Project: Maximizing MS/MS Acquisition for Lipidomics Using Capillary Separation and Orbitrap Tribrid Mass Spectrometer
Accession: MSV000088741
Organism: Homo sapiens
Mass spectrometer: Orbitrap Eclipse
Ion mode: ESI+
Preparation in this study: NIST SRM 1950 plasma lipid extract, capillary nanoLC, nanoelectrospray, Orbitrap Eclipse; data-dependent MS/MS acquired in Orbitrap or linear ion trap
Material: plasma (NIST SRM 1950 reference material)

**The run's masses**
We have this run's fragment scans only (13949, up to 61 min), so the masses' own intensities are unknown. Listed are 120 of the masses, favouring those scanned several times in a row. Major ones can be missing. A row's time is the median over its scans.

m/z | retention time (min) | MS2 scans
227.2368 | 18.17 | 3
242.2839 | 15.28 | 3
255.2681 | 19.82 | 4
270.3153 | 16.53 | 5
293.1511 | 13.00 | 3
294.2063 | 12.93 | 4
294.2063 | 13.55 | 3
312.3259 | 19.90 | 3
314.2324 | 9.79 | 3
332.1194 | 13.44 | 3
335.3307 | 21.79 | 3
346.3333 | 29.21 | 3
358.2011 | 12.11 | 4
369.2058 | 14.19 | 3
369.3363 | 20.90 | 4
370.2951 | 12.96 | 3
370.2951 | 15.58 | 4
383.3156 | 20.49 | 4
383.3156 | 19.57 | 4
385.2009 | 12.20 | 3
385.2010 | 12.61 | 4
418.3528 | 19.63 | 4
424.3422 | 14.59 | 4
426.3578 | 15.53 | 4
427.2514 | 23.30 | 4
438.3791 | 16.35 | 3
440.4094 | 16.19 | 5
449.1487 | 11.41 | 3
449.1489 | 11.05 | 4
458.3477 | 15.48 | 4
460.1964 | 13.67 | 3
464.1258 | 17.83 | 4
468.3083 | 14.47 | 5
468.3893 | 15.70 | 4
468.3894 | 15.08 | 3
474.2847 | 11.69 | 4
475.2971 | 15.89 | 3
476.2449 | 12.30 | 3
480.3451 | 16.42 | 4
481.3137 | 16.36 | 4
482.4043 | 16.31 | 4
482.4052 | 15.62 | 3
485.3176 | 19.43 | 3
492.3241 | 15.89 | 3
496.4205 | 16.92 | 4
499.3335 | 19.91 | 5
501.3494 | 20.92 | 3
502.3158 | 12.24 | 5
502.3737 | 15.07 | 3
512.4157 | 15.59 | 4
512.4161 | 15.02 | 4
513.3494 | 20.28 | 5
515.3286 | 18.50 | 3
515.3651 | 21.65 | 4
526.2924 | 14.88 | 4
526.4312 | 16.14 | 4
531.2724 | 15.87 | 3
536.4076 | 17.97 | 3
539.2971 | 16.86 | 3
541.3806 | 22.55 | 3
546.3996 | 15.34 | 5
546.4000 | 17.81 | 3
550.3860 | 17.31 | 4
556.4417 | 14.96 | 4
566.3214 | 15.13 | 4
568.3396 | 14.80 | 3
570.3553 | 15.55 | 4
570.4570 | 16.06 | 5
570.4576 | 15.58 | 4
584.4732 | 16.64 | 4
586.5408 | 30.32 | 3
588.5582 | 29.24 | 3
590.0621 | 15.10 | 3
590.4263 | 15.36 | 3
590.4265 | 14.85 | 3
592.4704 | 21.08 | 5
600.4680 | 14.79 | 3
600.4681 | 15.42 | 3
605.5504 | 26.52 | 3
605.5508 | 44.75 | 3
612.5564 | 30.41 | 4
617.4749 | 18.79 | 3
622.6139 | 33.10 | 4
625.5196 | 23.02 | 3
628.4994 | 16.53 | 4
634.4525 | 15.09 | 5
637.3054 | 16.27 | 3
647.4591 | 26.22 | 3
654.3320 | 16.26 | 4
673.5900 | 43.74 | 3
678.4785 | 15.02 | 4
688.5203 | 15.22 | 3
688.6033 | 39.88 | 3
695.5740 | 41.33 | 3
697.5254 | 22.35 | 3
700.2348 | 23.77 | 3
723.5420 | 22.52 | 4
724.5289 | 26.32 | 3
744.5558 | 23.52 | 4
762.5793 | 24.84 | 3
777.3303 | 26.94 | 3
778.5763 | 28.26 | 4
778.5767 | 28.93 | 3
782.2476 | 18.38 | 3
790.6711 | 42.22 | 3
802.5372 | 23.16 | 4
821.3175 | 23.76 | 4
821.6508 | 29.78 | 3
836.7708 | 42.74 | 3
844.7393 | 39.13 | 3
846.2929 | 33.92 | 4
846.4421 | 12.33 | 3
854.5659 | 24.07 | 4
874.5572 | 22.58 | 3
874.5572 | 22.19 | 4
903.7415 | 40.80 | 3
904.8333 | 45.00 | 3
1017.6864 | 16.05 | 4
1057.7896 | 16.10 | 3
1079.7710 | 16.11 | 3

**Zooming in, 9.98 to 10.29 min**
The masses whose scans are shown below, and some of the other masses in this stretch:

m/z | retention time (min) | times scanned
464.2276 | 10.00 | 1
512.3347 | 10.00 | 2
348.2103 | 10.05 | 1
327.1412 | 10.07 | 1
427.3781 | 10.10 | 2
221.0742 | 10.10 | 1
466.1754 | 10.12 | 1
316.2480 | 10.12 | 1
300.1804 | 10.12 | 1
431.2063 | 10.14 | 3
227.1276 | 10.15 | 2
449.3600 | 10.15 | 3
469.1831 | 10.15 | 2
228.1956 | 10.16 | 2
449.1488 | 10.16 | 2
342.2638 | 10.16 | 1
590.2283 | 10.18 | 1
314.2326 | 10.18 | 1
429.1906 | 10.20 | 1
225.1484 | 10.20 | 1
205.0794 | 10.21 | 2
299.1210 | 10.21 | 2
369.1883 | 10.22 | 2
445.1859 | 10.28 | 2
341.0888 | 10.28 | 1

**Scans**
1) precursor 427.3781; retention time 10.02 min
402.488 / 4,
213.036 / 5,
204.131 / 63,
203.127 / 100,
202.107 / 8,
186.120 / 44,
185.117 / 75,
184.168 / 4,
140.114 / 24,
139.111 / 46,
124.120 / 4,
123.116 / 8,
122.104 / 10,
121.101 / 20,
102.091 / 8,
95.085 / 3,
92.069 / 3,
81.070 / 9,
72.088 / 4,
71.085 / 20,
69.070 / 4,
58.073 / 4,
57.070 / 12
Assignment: C26H51O4+; most likely C26H50O4 as [M+H]+. No structure assigned. Estimated probability 0.99. Class: Fatty Acyls.
Chance of each structure for C26H50O4 [M+H]+:
- 10% bis (2ethylhexyl) sebacate, CCCCC(CC)COC(=O)CCCCCCCCC(=O)OCC(CC)CCCC
- 10% Dioctyl sebacate, CCCCCCCCOC(=O)CCCCCCCCC(=O)OCCCCCCCC
- 3% bis(6-methylheptyl) decanedioate, CC(C)CCCCCOC(=O)CCCCCCCCC(=O)OCCCCCC(C)C
- 77% not listed
Peaks:
- 57.070 = C4H9+
- 71.085 = C5H11+
- 81.070 = C6H9+
- 121.101 = C9H13+
- 123.116 = C9H15+
- 139.111 = C9H15O+
- 185.117 = C10H17O3+
- 203.127 = C10H19O4+

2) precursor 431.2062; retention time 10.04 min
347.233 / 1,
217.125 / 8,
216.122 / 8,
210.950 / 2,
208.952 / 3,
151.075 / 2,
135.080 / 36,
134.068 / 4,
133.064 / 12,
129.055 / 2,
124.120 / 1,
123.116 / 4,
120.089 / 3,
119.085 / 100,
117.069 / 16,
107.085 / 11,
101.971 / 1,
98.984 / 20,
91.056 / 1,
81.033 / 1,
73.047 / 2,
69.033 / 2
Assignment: The ion is C24H31O7+. Estimated probability 0.98.
Peaks:
- 107.085 = C8H11+
- 117.069 = C9H9+
- 119.085 = C9H11+
- 133.064 = C9H9O+
- 135.080 = C9H11O+

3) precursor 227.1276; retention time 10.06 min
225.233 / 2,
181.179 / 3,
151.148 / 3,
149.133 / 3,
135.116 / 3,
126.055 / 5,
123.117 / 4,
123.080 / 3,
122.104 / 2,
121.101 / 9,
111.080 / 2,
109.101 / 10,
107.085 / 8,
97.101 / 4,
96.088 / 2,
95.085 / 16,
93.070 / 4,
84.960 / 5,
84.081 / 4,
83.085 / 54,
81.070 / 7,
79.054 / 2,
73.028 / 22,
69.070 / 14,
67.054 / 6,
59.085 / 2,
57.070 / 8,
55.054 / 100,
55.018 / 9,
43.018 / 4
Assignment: C12H19O4+; most likely C12H18O4 as [M+H]+. No structure assigned. Estimated probability 0.93.
Chance of each structure for C12H18O4 [M+H]+:
- 46% 1,6-Bis(acryloyloxy)hexane, C=CC(=O)OCCCCCCOC(=O)C=C
- 7% (3-methyl-5-prop-2-enoyloxypentyl) prop-2-enoate, C=CC(=O)OCCC(C)CCOC(=O)C=C
- 4% 2-prop-2-enoyloxyhexyl prop-2-enoate, C=CC(=O)OCC(CCCC)OC(=O)C=C
- 4% 5-prop-2-enoyloxyhexyl prop-2-enoate, C=CC(=O)OCCCCC(C)OC(=O)C=C
- 39% not listed
Peaks:
- 55.018 = C3H3O+ (loss of C9H16O3)
- 55.054 = C4H7+ (loss of C8H12O4)
- 57.070 = C4H9+ (loss of C8H10O4)
- 67.054 = C5H7+ (loss of C7H12O4)
- 69.070 = C5H9+ (loss of C7H10O4)
- 73.028 = C3H5O2+ (loss of C9H14O2)
- 81.070 = C6H9+ (loss of C6H10O4)
- 83.085 = C6H11+ (loss of C6H8O4)
- 95.085 = C7H11+ (loss of C5H8O4)
- 97.101 = C7H13+ (loss of C5H6O4)
- 107.085 = C8H11+ (loss of C4H8O4)
- 109.101 = C8H13+ (loss of C4H6O4)
- 121.101 = C9H13+ (loss of C3H6O4)
- 123.117 = C9H15+ (loss of C3H4O4)

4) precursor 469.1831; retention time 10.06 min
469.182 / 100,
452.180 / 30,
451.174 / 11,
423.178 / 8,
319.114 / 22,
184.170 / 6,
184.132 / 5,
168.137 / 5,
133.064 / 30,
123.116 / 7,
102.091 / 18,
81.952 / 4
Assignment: The ion is C24H30NaO8+. Another ion of the same compound would help confirm this. Estimated probability 0.97.
Peaks:
- 123.116 = C9H15+
- 133.064 = C9H9O+
- 319.114 = C15H20NaO6+ (loss of C9H10O2)
- 452.180 = C24H29NaO7+•
- 469.182 = precursor

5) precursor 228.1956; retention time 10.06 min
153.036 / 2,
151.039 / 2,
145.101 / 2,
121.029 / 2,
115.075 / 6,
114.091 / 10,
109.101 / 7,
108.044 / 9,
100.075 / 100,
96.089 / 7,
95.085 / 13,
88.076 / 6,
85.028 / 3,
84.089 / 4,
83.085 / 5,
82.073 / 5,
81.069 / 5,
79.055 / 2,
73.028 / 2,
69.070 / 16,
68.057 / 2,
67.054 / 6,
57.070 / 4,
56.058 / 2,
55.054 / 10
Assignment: The ion is C13H26NO2+. Estimated probability 0.95.
Peaks:
- 55.054 = C4H7+ (loss of C9H19NO2)
- 67.054 = C5H7+ (loss of C8H19NO2)
- 69.070 = C5H9+ (loss of C8H17NO2)
- 81.069 = C6H9+ (loss of C7H17NO2)
- 83.085 = C6H11+ (loss of C7H15NO2)
- 88.076 = C4H10NO+ (loss of C9H16O)
- 95.085 = C7H11+ (loss of C6H15NO2)
- 100.075 = C5H10NO+ (loss of C8H16O)
- 109.101 = C8H13+ (loss of C5H13NO2)
- 114.091 = C6H12NO+ (loss of C7H14O)
- 115.075 = C6H11O2+ (loss of C7H15N)

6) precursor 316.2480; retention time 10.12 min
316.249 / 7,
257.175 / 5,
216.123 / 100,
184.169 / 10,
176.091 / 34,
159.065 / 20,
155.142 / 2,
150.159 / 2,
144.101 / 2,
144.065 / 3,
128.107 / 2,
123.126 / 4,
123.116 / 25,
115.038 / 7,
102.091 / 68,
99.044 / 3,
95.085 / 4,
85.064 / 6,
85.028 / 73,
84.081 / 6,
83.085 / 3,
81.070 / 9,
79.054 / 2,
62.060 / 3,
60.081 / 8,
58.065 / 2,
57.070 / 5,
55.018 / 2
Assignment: acylcarnitine; CAR 10:0; C17H33NO4; [M+H]+. The spectrum gives chain length, not branching or attachment site.
Peaks:
- 57.070 = C4H9+
- 60.081 = C3H10N+
- 81.070 = C6H9+
- 84.081 = C5H10N+
- 85.028 = C4H5O2+
- 85.064 = C5H9O+
- 95.085 = C7H11+
- 102.091 = C5H12NO+
- 115.038 = C5H7O3+
- 123.116 = C9H15+ (loss of C8H19NO4)
- 159.065 = C7H11O4+ (loss of C10H23N)
- 176.091 = C7H14NO4+ (loss of C10H20)
- 184.169 = C11H22NO+ (loss of C6H12O3)
- 216.123 = C10H18NO4+ (loss of C7H16)
- 257.175 = C14H25O4+ (loss of C3H9N)
- 316.249 = precursor

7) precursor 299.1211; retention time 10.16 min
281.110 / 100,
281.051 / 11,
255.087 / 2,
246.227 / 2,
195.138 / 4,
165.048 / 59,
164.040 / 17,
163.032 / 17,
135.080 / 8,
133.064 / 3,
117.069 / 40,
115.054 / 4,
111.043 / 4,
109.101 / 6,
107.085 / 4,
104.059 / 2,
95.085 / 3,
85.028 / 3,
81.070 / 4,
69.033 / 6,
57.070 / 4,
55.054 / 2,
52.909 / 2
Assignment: C17H19N2OS+; most likely C17H18N2OS as [M+H]+. No structure assigned. Estimated probability 0.97. Class: Benzimidazoles.
Chance of each structure for C17H18N2OS [M+H]+:
- 23% Cc1ccc2nc(SCC(C)(O)c3ccccc3)[nH]c2c1
- 77% not listed
Peaks:
- 57.070 = C4H9+
- 69.033 = C4H5O+
- 81.070 = C6H9+
- 107.085 = C8H11+ (loss of C9H8N2OS)
- 109.101 = C8H13+ (loss of C9H6N2OS)
- 117.069 = C9H9+ (loss of C8H10N2OS)
- 135.080 = C9H11O+ (loss of C8H8N2S)
- 163.032 = C8H7N2S+ (loss of C9H12O)
- 164.040 = C8H8N2S+•
- 165.048 = C8H9N2S+ (loss of C9H10O)
- 281.110 = C17H17N2S+ (loss of H2O)

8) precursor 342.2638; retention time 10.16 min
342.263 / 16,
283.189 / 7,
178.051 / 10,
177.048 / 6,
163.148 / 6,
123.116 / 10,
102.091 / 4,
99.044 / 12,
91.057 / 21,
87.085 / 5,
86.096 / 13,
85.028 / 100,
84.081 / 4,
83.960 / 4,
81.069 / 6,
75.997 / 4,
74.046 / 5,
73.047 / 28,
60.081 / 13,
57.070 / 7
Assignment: acylcarnitine; CAR 12:1; C19H35NO4; [M+H]+. Double-bond position and branching are not determined.
Peaks:
- 57.070 = C4H9+
- 60.081 = C3H10N+
- 81.069 = C6H9+
- 84.081 = C5H10N+
- 85.028 = C4H5O2+
- 86.096 = C5H12N+
- 99.044 = C5H7O2+
- 102.091 = C5H12NO+
- 123.116 = C9H15+
- 163.148 = C12H19+ (loss of C7H17NO4)
- 283.189 = C16H27O4+ (loss of C3H9N)
- 342.263 = precursor

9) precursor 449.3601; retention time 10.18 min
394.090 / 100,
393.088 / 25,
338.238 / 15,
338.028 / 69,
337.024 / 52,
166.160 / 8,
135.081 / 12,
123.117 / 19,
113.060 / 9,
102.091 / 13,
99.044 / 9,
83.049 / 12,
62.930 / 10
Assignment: The ion is C26H50NaO4+. Another ion of the same compound would help confirm this. Much of the strong signal is not assigned to this ion.

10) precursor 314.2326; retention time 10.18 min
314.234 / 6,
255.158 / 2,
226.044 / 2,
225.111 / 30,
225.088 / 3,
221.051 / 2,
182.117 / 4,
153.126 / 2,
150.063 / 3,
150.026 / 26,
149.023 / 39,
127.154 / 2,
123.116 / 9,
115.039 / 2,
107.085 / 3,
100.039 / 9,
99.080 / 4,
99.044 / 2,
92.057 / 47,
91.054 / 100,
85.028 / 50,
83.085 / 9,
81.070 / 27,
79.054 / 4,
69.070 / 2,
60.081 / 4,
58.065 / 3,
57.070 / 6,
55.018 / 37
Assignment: acylcarnitine; CAR 10:1; C17H31NO4; [M+H]+. Double-bond position and branching are not determined.
Peaks:
- 55.018 = C3H3O+
- 57.070 = C4H9+
- 81.070 = C6H9+
- 83.085 = C6H11+
- 85.028 = C4H5O2+
- 91.054 = C7H7+
- 99.080 = C6H11O+
- 100.039 = C4H6NO2+
- 123.116 = C9H15+ (loss of C8H17NO4)
- 182.117 = C10H16NO2+ (loss of C7H16O2)
- 314.234 = precursor

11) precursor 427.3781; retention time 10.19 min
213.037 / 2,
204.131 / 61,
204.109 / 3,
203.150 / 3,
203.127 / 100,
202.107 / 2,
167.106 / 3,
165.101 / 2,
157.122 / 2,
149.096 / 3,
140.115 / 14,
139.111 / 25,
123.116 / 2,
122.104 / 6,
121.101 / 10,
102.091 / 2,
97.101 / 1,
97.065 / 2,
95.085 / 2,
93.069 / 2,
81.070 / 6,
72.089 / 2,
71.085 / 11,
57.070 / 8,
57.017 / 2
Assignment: C26H51O4+; most likely C26H50O4 as [M+H]+. No structure assigned. Estimated probability 0.99. Class: Fatty Acyls.
Peaks:
- 57.070 = C4H9+
- 71.085 = C5H11+
- 81.070 = C6H9+
- 121.101 = C9H13+
- 139.111 = C9H15O+
- 203.127 = C10H19O4+

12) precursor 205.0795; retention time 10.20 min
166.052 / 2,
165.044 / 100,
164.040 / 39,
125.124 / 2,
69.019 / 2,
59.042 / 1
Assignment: Tentative composition C11H13N2S+. This scan alone may not settle the call. Much of the strong signal is not assigned to this ion.

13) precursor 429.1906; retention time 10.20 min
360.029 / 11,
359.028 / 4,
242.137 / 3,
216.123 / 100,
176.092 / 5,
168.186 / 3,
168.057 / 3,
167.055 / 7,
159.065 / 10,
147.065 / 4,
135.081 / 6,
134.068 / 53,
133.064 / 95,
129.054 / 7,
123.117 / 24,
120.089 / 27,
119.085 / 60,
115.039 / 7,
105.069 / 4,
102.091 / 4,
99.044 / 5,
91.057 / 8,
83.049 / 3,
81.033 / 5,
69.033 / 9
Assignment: The ion is C24H29O7+. Another ion of the same compound would help confirm this. Much of the strong signal is not assigned to this ion.

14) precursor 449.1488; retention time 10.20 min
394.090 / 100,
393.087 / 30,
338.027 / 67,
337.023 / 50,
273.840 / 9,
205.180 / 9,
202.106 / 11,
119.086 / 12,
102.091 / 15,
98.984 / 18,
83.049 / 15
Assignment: Low-mass fragments fit 119.086 C9H11+, 102.091 C5H12NO+, 83.049 C5H7O+.

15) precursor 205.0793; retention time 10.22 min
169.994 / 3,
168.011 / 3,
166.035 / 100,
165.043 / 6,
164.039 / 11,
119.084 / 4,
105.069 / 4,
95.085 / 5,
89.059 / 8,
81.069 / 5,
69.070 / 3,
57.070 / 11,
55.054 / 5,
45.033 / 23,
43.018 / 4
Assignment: Tentative composition C11H13N2S+. This scan alone may not settle the call. Much of the strong signal is not assigned to this ion.

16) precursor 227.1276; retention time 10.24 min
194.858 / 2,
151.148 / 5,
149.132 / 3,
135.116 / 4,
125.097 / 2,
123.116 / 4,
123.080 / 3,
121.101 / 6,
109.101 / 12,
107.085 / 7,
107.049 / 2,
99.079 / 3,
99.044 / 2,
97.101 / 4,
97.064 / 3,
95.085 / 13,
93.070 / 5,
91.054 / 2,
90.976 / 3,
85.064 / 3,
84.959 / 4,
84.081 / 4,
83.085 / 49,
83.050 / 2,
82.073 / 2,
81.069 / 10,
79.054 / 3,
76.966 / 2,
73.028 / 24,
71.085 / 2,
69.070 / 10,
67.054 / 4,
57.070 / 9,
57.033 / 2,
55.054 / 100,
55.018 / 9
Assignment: [M+H]+ of C12H18O4; a weak lead is 1,6-Bis(acryloyloxy)hexane, C=CC(=O)OCCCCCCOC(=O)C=C or something close to it. Estimated probability 0.50.
Chance of each structure for C12H18O4 [M+H]+:
- 18% 1,6-Bis(acryloyloxy)hexane, C=CC(=O)OCCCCCCOC(=O)C=C
- 4% (3-methyl-5-prop-2-enoyloxypentyl) prop-2-enoate, C=CC(=O)OCCC(C)CCOC(=O)C=C
- 78% not listed
Peaks:
- 55.018 = C3H3O+ (loss of C9H16O3)
- 55.054 = C4H7+ (loss of C8H12O4)
- 57.070 = C4H9+ (loss of C8H10O4)
- 69.070 = C5H9+ (loss of C7H10O4)
- 73.028 = C3H5O2+ (loss of C9H14O2)
- 81.069 = C6H9+ (loss of C6H10O4)
- 83.085 = C6H11+ (loss of C6H8O4)
- 93.070 = C7H9+ (loss of C5H10O4)
- 95.085 = C7H11+ (loss of C5H8O4)
- 97.101 = C7H13+ (loss of C5H6O4)
- 107.085 = C8H11+ (loss of C4H8O4)
- 109.101 = C8H13+ (loss of C4H6O4)
- 121.101 = C9H13+ (loss of C3H6O4)
- 123.116 = C9H15+ (loss of C3H4O4)

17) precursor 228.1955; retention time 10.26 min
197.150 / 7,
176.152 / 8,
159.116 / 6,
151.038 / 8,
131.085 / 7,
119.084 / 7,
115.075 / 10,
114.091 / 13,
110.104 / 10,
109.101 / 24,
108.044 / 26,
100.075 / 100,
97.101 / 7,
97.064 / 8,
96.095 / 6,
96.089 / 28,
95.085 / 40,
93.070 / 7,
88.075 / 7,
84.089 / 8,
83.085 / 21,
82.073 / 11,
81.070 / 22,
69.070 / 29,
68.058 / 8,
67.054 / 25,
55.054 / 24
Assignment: The ion is C13H26NO2+. Estimated probability 0.95.
Peaks:
- 55.054 = C4H7+ (loss of C9H19NO2)
- 67.054 = C5H7+ (loss of C8H19NO2)
- 69.070 = C5H9+ (loss of C8H17NO2)
- 81.070 = C6H9+ (loss of C7H17NO2)
- 83.085 = C6H11+ (loss of C7H15NO2)
- 88.075 = C4H10NO+ (loss of C9H16O)
- 93.070 = C7H9+
- 95.085 = C7H11+ (loss of C6H15NO2)
- 97.064 = C6H9O+ (loss of C7H17NO)
- 97.101 = C7H13+ (loss of C6H13NO2)
- 100.075 = C5H10NO+ (loss of C8H16O)
- 109.101 = C8H13+ (loss of C5H13NO2)
- 114.091 = C6H12NO+ (loss of C7H14O)
- 115.075 = C6H11O2+ (loss of C7H15N)
- 119.084 = C9H11+

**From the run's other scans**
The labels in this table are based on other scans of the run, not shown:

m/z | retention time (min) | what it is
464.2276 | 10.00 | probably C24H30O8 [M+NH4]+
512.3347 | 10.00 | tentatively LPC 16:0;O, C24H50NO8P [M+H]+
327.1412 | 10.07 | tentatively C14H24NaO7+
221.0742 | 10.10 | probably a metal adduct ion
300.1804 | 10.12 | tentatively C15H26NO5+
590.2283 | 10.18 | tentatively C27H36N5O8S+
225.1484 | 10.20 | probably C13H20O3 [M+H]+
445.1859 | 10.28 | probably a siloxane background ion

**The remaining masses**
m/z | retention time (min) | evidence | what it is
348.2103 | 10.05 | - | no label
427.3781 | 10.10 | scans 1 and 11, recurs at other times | probably C26H50O4 [M+H]+ (perhaps background, or a peak's tail)
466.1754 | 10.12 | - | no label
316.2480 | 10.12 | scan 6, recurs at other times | CAR 10:0, C17H33NO4 [M+H]+ (perhaps background, or a peak's tail)
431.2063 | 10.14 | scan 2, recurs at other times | C24H31O7+ (perhaps background, or a peak's tail)
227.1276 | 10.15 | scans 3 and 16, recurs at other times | tentatively 1,6-Bis(acryloyloxy)hexane or an isomer, C12H18O4 [M+H]+, usually a lab contaminant (perhaps background, or a peak's tail)
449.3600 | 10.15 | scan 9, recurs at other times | probably C26H50NaO4+ (the spectrum may be mixed) (perhaps background, or a peak's tail)
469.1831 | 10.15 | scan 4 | probably C24H30NaO8+
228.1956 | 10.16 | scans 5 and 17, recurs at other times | C13H26NO2+ (perhaps background, or a peak's tail)
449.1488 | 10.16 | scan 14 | no label
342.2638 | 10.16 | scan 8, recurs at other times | CAR 12:1, C19H35NO4 [M+H]+ (perhaps background, or a peak's tail)
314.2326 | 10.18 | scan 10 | CAR 10:1, C17H31NO4 [M+H]+
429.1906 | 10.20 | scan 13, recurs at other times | probably C24H29O7+ (the spectrum may be mixed) (perhaps background, or a peak's tail)
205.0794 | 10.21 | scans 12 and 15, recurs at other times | tentatively C11H13N2S+ (the spectrum may be mixed) (perhaps background, or a peak's tail)
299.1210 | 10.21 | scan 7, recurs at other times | probably C17H18N2OS [M+H]+ (perhaps background, or a peak's tail)
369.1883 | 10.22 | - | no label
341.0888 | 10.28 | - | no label